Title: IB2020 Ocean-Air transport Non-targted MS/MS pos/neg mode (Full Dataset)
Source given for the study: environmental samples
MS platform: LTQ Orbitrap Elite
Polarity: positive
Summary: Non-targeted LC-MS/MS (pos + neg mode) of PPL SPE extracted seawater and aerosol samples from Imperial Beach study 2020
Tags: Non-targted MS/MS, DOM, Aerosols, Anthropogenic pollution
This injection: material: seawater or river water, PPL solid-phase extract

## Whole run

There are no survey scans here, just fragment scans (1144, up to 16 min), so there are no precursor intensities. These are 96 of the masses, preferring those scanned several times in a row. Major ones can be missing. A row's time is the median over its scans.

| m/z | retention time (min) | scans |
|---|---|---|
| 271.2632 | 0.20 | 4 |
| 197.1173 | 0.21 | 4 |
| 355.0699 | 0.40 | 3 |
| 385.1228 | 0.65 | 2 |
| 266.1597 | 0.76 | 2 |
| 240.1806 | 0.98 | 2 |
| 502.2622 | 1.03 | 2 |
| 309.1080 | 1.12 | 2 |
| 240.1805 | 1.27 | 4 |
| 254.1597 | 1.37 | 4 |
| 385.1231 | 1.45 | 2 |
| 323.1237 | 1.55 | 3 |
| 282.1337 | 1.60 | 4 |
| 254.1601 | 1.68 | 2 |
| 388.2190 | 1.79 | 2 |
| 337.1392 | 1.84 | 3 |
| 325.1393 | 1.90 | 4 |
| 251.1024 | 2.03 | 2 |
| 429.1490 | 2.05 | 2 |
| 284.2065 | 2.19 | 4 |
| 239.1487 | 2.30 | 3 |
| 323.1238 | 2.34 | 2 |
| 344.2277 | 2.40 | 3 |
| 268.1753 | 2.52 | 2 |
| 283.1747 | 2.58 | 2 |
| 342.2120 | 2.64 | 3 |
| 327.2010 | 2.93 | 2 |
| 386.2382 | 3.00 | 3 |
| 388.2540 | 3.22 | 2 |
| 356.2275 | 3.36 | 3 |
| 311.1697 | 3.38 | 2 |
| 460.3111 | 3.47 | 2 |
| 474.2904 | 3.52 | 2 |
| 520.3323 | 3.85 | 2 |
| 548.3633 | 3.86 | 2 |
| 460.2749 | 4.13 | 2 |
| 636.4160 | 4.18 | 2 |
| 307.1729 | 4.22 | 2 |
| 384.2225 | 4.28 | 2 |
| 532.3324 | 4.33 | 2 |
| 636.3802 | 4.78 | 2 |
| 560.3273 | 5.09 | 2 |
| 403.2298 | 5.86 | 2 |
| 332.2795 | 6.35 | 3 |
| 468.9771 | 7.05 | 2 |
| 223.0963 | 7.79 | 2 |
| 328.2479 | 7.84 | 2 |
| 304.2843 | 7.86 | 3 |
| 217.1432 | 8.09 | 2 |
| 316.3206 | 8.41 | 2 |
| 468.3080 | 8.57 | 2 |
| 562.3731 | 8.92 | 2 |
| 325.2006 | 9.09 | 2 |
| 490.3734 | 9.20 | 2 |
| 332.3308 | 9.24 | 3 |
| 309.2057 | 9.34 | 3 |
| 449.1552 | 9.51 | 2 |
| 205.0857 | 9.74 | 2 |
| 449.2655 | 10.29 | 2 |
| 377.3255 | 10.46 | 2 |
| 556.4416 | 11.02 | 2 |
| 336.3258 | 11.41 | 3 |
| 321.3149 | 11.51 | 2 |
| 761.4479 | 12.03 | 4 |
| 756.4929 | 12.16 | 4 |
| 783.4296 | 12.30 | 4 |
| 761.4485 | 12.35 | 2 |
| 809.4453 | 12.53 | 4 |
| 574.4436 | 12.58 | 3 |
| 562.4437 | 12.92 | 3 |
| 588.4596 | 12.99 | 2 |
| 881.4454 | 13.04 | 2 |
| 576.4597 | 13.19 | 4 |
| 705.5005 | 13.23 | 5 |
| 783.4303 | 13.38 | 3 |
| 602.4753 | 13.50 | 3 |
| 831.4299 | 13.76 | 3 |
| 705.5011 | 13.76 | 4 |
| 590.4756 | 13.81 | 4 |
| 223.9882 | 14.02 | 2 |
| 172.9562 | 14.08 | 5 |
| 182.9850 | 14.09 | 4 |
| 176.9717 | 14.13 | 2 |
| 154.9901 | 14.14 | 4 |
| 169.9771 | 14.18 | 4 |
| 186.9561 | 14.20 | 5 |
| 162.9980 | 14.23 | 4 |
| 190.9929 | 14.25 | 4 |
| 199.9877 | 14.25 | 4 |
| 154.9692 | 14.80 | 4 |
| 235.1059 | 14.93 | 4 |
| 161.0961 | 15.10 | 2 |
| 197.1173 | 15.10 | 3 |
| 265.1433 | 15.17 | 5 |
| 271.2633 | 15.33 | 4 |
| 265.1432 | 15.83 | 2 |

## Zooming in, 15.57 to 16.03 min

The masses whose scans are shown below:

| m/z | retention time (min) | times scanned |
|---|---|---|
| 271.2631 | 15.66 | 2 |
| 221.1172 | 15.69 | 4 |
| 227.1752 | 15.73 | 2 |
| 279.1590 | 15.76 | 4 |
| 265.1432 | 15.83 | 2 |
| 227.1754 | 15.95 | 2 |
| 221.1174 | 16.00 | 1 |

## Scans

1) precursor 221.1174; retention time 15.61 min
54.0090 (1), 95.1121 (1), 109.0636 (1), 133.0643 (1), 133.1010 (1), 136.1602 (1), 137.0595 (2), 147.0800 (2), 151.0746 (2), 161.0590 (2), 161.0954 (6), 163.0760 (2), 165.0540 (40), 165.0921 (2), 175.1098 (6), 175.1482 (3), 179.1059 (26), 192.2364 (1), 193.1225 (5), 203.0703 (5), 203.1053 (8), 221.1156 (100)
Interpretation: C13H17O3+; most likely C13H16O3 as [M+H]+. No structure assigned.
Peaks:
137.0595 C8H9O2+ (C5H8O lost)
147.0800 C10H11O+ (C3H6O2 lost)
151.0746 C9H11O2+ (C4H6O lost)
161.0590 C10H9O2+ (C3H8O lost)
161.0954 C11H13O+ (C2H4O2 lost)
165.0540 C9H9O3+ (C4H8 lost)
179.1059 C11H15O2+ (C2H2O lost)
203.1053 C13H15O2+ (H2O lost)
221.1156 C13H17O3+ (precursor)

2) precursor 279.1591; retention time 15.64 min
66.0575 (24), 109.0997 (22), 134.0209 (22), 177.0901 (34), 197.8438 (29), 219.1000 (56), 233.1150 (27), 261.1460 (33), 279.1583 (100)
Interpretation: The ion is C16H23O4+.

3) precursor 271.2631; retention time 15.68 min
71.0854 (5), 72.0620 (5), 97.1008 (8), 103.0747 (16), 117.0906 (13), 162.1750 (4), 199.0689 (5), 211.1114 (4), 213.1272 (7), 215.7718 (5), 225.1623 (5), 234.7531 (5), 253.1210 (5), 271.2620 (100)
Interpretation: C17H35O2+; most likely C17H34O2 as [M+H]+. No structure assigned.

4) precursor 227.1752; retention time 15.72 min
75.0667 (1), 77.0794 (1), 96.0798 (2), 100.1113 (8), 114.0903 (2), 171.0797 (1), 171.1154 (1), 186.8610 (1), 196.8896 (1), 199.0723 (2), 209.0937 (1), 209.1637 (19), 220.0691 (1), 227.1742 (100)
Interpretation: C12H23N2O2+; most likely C12H22N2O2 as [M+H]+. No structure assigned.
Peaks:
96.0798 C6H10N+
100.1113 C6H14N+
114.0903 C6H12NO+
209.1637 C12H21N2O+ (H2O lost)
227.1742 C12H23N2O2+ (precursor)
Candidates for C12H22N2O2 [M+H]+, with the chance of each:
1,8-diazacyclotetradeca-7,14-diene-7,14-diol, OC1=NCCCCCC(O)=NCCCCC1, p=0.26
1,8-diazacyclotetradecane-2,7-dione, O=C1CCCCC(=O)NCCCCCCN1, p=0.11
6-(3,4,5,6-tetrahydro-2H-azepin-7-ylamino)hexanoic acid, O=C(O)CCCCCNC1=NCCCCC1, p=0.06
something else, p=0.57

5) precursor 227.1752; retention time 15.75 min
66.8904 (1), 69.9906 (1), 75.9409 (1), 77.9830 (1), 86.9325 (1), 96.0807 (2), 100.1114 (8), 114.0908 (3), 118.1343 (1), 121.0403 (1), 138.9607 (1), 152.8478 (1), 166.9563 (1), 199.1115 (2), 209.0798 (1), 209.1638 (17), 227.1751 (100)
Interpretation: C12H23N2O2+; most likely C12H22N2O2 as [M+H]+. No structure assigned. A better scan would help confirm this.
Peaks:
96.0807 C6H10N+
100.1114 C6H14N+
114.0908 C6H12NO+
209.1638 C12H21N2O+ (H2O lost)
227.1751 C12H23N2O2+ (precursor)
Candidates for C12H22N2O2 [M+H]+, with the chance of each:
1,8-diazacyclotetradeca-7,14-diene-7,14-diol, OC1=NCCCCCC(O)=NCCCCC1, p=0.20
1,8-diazacyclotetradecane-2,7-dione, O=C1CCCCC(=O)NCCCCCCN1, p=0.04
something else, p=0.76

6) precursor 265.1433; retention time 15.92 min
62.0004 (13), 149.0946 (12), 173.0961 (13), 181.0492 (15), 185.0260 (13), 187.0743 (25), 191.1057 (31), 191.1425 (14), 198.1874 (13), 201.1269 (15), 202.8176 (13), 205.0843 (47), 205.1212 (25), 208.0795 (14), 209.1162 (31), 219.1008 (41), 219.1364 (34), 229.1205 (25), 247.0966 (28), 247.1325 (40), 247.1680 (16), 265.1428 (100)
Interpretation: C15H21O4+; most likely C15H20O4 as [M+H]+. No structure assigned.
Peaks:
149.0946 C10H13O+
173.0961 C12H13O+ (C3H8O3 lost)
181.0492 C9H9O4+ (C6H12 lost)
187.0743 C12H11O2+
191.1057 C12H15O2+ (C3H6O2 lost)
191.1425 C13H19O+ (C2H2O3 lost)
201.1269 C14H17O+ (CH2O2 + H2O lost)
205.0843 C12H13O3+ (C3H8O lost)
205.1212 C13H17O2+ (C2H4O2 lost)
209.1162 C12H17O3+ (C3H4O lost)
219.1008 C13H15O3+ (C2H6O lost)
219.1364 C14H19O2+ (CH2O2 lost)
229.1205 C15H17O2+ (2 H2O lost)
247.1325 C15H19O3+ (H2O lost)
265.1428 C15H21O4+ (precursor)

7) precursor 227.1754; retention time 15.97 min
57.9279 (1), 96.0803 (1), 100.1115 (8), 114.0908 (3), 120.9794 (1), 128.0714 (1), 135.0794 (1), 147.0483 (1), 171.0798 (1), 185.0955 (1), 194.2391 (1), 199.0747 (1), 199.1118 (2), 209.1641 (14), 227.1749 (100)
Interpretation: C12H23N2O2+; most likely C12H22N2O2 as [M+H]+. No structure assigned.
Peaks:
96.0803 C6H10N+
100.1115 C6H14N+
114.0908 C6H12NO+
135.0794 C9H11O+
209.1641 C12H21N2O+ (H2O lost)
227.1749 C12H23N2O2+ (precursor)
Candidates for C12H22N2O2 [M+H]+, with the chance of each:
1,8-diazacyclotetradeca-7,14-diene-7,14-diol, OC1=NCCCCCC(O)=NCCCCC1, p=0.26
1,8-diazacyclotetradecane-2,7-dione, O=C1CCCCC(=O)NCCCCCCN1, p=0.11
6-(3,4,5,6-tetrahydro-2H-azepin-7-ylamino)hexanoic acid, O=C(O)CCCCCNC1=NCCCCC1, p=0.06
something else, p=0.57

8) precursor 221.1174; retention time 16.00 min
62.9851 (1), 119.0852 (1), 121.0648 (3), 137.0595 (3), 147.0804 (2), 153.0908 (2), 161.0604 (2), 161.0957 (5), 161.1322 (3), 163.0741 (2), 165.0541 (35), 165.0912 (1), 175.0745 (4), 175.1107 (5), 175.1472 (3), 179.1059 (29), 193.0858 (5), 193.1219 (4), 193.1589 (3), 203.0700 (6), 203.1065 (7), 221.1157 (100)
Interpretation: C13H17O3+; most likely C13H16O3 as [M+H]+. No structure assigned.
Peaks:
121.0648 C8H9O+
137.0595 C8H9O2+ (C5H8O lost)
147.0804 C10H11O+ (C3H6O2 lost)
153.0908 C9H13O2+ (C4H4O lost)
161.0957 C11H13O+ (C2H4O2 lost)
163.0741 C10H11O2+ (C3H6O lost)
165.0541 C9H9O3+ (C4H8 lost)
175.0745 C11H11O2+ (C2H6O lost)
175.1107 C12H15O+ (CH2O2 lost)
179.1059 C11H15O2+ (C2H2O lost)
193.0858 C11H13O3+ (C2H4 lost)
193.1219 C12H17O2+ (CO lost)
203.1065 C13H15O2+ (H2O lost)
221.1157 C13H17O3+ (precursor)

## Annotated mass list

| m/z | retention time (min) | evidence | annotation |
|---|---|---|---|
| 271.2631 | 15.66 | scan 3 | probably C17H34O2 [M+H]+ |
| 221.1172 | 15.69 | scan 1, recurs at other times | probably C13H16O3 [M+H]+ (perhaps background, or a peak's tail) |
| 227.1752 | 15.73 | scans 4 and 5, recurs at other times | probably C12H22N2O2 [M+H]+ (perhaps background, or a peak's tail) |
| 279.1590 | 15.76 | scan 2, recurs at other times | probably C16H23O4+ (perhaps background, or a peak's tail) |
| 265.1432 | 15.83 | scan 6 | probably C15H20O4 [M+H]+ |
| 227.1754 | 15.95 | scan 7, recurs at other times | probably C12H22N2O2 [M+H]+ (perhaps background, or a peak's tail) |
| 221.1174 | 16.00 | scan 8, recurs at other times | probably C13H16O3 [M+H]+ (perhaps background, or a peak's tail) |